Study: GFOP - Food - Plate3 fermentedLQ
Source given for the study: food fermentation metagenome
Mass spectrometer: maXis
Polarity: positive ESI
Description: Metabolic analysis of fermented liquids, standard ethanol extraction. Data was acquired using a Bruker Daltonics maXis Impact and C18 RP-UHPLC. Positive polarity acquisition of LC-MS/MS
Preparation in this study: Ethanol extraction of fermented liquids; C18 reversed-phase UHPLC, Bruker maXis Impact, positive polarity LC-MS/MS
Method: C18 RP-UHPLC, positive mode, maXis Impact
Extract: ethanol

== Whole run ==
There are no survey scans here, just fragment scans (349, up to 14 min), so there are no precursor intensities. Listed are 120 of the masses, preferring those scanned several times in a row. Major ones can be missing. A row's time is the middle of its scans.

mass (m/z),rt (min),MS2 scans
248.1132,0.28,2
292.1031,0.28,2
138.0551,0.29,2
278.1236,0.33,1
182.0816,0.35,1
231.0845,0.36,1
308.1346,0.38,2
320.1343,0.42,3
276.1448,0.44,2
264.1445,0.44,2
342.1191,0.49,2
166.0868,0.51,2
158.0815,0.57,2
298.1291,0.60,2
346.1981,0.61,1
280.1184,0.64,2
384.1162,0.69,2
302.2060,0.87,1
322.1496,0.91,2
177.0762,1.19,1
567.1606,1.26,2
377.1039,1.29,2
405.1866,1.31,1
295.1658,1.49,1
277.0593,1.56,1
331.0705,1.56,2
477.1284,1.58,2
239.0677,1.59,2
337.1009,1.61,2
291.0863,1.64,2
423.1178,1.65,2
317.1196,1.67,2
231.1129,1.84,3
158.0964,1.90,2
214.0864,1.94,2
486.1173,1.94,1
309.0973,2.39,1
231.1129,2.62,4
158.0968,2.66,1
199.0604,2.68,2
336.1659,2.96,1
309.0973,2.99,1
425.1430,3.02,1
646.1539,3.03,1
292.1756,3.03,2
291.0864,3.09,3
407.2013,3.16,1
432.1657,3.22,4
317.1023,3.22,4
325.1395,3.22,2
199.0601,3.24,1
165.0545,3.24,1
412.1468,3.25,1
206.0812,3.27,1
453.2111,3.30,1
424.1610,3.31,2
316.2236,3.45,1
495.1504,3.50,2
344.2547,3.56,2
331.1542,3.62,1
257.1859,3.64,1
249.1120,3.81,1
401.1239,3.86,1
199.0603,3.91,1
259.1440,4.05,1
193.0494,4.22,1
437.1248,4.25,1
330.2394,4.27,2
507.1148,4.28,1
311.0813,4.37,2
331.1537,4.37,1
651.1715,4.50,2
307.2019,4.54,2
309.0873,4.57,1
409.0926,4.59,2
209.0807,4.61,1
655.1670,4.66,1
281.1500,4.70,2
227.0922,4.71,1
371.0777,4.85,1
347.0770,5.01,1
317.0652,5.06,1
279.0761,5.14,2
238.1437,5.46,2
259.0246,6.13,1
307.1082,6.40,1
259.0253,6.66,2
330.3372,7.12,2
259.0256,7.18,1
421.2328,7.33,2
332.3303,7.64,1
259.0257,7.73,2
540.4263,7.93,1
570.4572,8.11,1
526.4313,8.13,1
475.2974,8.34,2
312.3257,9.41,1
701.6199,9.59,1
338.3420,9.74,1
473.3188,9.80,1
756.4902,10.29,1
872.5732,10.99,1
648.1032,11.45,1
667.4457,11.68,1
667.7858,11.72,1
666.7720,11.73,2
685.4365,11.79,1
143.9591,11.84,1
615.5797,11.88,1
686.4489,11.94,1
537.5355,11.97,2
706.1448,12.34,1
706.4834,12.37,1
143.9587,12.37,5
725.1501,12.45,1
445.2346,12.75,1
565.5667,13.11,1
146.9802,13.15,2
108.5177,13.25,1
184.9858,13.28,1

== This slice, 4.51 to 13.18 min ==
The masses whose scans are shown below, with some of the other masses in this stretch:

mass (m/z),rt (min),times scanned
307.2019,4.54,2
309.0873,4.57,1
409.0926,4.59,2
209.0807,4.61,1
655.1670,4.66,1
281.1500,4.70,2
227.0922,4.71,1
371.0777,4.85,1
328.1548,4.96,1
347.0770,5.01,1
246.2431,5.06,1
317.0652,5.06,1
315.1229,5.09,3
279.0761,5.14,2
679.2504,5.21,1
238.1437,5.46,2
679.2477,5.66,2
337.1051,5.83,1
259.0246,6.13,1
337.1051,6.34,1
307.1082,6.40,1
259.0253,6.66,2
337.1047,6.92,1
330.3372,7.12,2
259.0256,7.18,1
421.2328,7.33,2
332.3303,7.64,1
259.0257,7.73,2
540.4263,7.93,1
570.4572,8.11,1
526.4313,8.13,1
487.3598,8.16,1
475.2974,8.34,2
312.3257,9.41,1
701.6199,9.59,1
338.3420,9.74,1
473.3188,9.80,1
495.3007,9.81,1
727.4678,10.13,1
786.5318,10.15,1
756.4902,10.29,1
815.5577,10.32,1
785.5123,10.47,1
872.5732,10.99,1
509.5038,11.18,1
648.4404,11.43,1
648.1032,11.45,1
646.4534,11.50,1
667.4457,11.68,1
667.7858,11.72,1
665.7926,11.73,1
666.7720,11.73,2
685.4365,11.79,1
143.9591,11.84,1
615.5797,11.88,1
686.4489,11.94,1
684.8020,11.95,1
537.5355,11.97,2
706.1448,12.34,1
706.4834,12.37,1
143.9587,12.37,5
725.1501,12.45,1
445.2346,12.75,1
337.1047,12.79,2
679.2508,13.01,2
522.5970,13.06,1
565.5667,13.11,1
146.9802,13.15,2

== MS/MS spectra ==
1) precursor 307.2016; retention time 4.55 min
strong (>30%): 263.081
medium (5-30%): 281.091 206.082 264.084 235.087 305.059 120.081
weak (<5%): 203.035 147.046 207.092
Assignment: Ion formula C17H27N2O3+; adduct and structure open. A better scan would help confirm this. Much of the strong signal is not assigned to this ion.

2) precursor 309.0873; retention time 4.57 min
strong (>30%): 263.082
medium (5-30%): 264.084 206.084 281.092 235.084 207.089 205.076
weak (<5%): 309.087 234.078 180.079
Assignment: Precursor loses CO to 281.092, CH2O2 to 263.082. Likely Flazin, O=C(O)c1cc2c([nH]c3ccccc32)c(-c2ccc(CO)o2)n1 (C17H12N2O4, [M+H]+). Estimated probability 0.81.
Candidates for C17H12N2O4 [M+H]+, with the chance of each: Flazin, O=C(O)c1cc2c([nH]c3ccccc32)c(-c2ccc(CO)o2)n1 (0.81) | not listed (0.19)

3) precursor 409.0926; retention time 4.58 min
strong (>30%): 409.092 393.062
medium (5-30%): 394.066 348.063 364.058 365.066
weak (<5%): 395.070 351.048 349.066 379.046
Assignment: Ion C22H17O8+, likely [M+H]+ of C22H16O8; structure open. Estimated probability 0.71.
Candidates for C22H16O8 [M+H]+, with the chance of each: COc1cc2oc3c(c2cc1OC)C(=O)c1oc2cc(OC)c(OC)cc2c1C3=O (0.15) | not listed (0.85)

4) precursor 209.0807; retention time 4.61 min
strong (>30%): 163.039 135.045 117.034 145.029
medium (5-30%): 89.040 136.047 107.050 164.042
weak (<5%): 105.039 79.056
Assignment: C11H12O4, [M+H]+: Ethyl caffeate or an isomer (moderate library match). c1cc(C=CC(=O)OCC)cc(O)c1O. Belongs to Phenylpropanoids and polyketides > Cinnamic acids and derivatives.

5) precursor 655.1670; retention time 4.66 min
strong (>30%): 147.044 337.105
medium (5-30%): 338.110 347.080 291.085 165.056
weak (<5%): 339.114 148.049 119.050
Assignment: Tentative formulas, best first: C30H33ClN2NaO11+, score 0.09. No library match.

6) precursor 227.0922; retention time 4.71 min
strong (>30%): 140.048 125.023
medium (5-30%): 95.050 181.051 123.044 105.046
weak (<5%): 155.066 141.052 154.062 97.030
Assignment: Precursor loses C2H6O to 181.051, C5H8O4 to 95.050. Tentative formulas, best first: C11H15O5+, score 0.74. Top candidate: [M+H]+ of C11H14O5. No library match.

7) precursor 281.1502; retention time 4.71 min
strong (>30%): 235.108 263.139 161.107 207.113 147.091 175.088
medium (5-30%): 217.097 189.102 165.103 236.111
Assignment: Ion C14H21N2O4+, likely [M+H]+ of C14H20N2O4; structure open. Estimated probability 0.99.

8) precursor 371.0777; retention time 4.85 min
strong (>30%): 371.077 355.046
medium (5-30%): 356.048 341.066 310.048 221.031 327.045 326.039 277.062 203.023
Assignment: Ion C19H15O8+, likely [M+H]+ of C19H14O8; structure open. Estimated probability 0.90.

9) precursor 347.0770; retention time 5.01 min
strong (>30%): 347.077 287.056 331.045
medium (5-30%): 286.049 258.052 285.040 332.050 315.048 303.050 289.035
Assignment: [M+H]+ of C17H14O8: Syringetin, COc1cc(-c2oc3cc(O)cc(O)c3c(=O)c2O)cc(OC)c1O, or an isomer much like it. Estimated probability 0.98. Likely class: Flavonoids.
Candidates for C17H14O8 [M+H]+, with the chance of each: Syringetin, COc1cc(-c2oc3cc(O)cc(O)c3c(=O)c2O)cc(OC)c1O (0.21) | not listed (0.79)

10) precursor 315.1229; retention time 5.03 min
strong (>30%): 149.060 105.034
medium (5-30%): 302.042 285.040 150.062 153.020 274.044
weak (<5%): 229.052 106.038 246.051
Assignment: Likely Diethylene glycol dibenzoate, O=C(OCCOCCOC(=O)c1ccccc1)c1ccccc1 (C18H18O5, [M+H]+). A better scan would help confirm this. Estimated probability 0.77.
Candidates for C18H18O5 [M+H]+, with the chance of each: Diethylene glycol dibenzoate, O=C(OCCOCCOC(=O)c1ccccc1)c1ccccc1 (0.77) | not listed (0.23)

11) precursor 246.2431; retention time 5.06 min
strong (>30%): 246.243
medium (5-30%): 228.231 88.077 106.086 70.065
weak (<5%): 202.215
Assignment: Ion formula C14H32NO2+; adduct and structure open. A better scan would help confirm this.

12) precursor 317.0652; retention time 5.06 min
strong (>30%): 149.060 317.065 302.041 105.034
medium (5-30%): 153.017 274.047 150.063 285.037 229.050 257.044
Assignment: Ion formula C16H13O7+; adduct and structure open. Estimated probability 1.00.

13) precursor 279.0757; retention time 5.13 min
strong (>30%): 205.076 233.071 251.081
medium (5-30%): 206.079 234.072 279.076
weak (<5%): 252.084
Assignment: Ion C16H11N2O3+, likely [M+H]+ of C16H10N2O3; structure open. Estimated probability 0.99.
Candidates for C16H10N2O3 [M+H]+, with the chance of each: 1-(furan-3-yl)-9H-pyrido[3,4-b]indole-3-carboxylic acid, O=C(O)c1cc2c([nH]c3ccccc32)c(-c2ccoc2)n1 (0.17) | Dehydroxymethylflazine, O=C(O)c1cc2c([nH]c3ccccc32)c(-c2ccco2)n1 (0.15) | not listed (0.68)

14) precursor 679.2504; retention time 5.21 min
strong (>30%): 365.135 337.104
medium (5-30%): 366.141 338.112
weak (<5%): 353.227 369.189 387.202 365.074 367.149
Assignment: Tentative formulas, best first: C35H39N2O12+, score 0.22. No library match.

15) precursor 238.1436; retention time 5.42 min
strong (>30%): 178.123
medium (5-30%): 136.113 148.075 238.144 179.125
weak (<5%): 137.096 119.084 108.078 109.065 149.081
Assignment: Precursor loses C2H4O2 to 178.123. Ion C13H20NO3+, likely [M+H]+ of C13H19NO3; structure open. Estimated probability 0.85.

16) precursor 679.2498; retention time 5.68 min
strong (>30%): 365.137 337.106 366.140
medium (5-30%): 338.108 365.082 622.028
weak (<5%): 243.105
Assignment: Tentative formulas, best first: C27H43N4O14S+, score 0.15. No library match.

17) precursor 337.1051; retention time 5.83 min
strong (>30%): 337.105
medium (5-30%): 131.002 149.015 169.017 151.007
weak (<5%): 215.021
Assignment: Ion formula C18H18NaO5+; adduct and structure open. This ion alone may not settle the call.

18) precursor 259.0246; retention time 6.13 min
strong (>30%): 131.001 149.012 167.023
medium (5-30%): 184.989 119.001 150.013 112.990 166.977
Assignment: Reads as metal adduct ion. Estimated probability 0.82.

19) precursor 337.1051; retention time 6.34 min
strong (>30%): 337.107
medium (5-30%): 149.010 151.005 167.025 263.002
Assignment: Ion formula C18H18NaO5+; adduct and structure open. This ion alone may not settle the call.

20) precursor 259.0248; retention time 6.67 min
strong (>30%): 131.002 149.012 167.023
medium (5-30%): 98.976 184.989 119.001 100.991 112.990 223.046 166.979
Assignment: Reads as metal adduct ion. Estimated probability 0.82.

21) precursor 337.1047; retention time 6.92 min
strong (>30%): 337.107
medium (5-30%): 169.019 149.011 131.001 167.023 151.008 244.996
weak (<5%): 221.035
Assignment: Ion formula C18H18NaO5+; adduct and structure open. This ion alone may not settle the call.

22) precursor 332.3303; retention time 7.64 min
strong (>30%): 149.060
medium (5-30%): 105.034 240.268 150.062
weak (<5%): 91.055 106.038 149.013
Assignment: Best ion formula, uncertain: C23H42N+. Much of the strong signal is not assigned to this ion.

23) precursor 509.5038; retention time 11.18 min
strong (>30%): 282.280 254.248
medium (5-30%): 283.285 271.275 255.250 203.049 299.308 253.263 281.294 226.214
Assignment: Ion C32H65N2O2+, likely [M+H]+ of C32H64N2O2; structure open. Estimated probability 0.94. Likely class: Fatty Acyls.
Candidates for C32H64N2O2 [M+H]+, with the chance of each: N-[2-(tetradecanoylamino)ethyl]hexadecanamide, CCCCCCCCCCCCCCCC(=O)NCCNC(=O)CCCCCCCCCCCCC (0.50) | not listed (0.50)

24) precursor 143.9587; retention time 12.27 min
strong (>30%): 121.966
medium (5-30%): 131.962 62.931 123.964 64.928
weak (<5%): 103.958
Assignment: Reads as inorganic or metal-containing ion. Estimated probability 0.80.

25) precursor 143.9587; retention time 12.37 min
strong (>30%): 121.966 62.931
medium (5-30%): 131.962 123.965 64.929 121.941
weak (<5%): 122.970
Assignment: Reads as inorganic or metal-containing ion. Estimated probability 0.80.

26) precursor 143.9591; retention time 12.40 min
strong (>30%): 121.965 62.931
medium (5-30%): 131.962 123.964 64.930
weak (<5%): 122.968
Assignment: Reads as inorganic or metal-containing ion. Estimated probability 0.80.

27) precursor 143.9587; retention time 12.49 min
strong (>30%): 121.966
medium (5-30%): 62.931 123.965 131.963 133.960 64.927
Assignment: Reads as inorganic or metal-containing ion. Estimated probability 0.80.

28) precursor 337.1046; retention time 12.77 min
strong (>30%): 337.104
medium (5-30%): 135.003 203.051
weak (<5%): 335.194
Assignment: Best ion formula, uncertain: C18H18NaO5+. A better scan would help confirm this.

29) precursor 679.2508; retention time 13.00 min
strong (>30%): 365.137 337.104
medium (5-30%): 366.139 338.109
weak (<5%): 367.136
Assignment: Tentative formulas, best first: C35H39N2O12+, score 0.26. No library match.

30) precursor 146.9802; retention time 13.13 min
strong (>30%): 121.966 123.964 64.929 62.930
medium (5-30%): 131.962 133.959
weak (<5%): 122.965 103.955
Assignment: Reads as inorganic or metal-containing ion. Estimated probability 0.80.

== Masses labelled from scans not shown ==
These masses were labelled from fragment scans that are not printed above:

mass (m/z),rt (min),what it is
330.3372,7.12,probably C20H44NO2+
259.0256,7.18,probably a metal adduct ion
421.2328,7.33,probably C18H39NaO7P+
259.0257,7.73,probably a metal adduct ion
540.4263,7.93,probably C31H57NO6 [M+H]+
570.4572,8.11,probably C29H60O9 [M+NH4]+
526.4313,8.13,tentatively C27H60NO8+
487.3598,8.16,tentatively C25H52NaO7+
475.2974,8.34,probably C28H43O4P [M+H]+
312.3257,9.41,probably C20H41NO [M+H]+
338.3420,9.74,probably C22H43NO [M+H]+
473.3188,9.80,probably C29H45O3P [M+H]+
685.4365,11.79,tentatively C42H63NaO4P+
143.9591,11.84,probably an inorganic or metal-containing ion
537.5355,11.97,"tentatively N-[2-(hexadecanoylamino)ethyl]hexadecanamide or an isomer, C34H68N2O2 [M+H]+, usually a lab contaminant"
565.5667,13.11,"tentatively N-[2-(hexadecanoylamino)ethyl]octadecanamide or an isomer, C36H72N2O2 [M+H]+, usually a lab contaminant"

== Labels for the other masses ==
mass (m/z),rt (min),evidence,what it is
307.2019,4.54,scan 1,probably C17H27N2O3+ (the spectrum may be mixed)
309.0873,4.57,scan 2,"likely Flazin, C17H12N2O4 [M+H]+"
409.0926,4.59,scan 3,probably C22H16O8 [M+H]+
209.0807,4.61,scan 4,"tentatively Ethyl caffeate or an isomer, C11H12O4 [M+H]+"
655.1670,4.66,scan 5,unassigned
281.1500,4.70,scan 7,probably C14H20N2O4 [M+H]+
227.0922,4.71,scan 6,unassigned
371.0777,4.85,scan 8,probably C19H14O8 [M+H]+
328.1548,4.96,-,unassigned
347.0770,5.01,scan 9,"Syringetin or an isomer, C17H14O8 [M+H]+"
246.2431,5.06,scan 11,probably C14H32NO2+
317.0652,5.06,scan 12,C16H13O7+
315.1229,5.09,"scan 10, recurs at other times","likely Diethylene glycol dibenzoate, C18H18O5 [M+H]+, usually a lab contaminant (perhaps background, or a peak's tail)"
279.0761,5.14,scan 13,probably C16H10N2O3 [M+H]+
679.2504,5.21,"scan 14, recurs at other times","unassigned (perhaps background, or a peak's tail)"
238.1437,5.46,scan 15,probably C13H19NO3 [M+H]+
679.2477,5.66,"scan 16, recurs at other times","unassigned (perhaps background, or a peak's tail)"
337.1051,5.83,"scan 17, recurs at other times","probably C18H18NaO5+ (perhaps background, or a peak's tail)"
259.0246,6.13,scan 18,probably a metal adduct ion
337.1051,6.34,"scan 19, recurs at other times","probably C18H18NaO5+ (perhaps background, or a peak's tail)"
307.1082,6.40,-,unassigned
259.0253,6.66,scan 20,probably a metal adduct ion
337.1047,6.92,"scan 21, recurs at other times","probably C18H18NaO5+ (perhaps background, or a peak's tail)"
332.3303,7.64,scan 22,tentatively C23H42N+ (the spectrum may be mixed)
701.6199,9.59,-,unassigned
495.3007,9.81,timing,probably [M+Na]+ of the molecule that gives 473.3188 (C29H45O3P)
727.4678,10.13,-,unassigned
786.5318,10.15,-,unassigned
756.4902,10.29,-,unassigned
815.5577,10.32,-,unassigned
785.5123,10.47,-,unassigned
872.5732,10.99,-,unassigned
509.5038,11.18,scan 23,probably C32H64N2O2 [M+H]+
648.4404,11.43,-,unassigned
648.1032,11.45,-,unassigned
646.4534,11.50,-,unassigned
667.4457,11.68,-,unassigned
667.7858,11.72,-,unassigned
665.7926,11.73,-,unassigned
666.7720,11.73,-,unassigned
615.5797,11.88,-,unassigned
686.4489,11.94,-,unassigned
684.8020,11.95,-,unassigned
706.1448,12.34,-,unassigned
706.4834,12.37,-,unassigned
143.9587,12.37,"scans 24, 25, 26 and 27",probably an inorganic or metal-containing ion
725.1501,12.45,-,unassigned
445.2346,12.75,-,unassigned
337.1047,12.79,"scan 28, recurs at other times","tentatively C18H18NaO5+ (perhaps background, or a peak's tail)"
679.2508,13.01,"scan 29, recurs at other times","unassigned (perhaps background, or a peak's tail)"
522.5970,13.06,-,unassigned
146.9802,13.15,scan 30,probably an inorganic or metal-containing ion

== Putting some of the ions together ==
- At 9.80 min, 2 masses probably come from one molecule, C29H45O3P: 473.3188 [M+H]+ and 495.3007 [M+Na]+.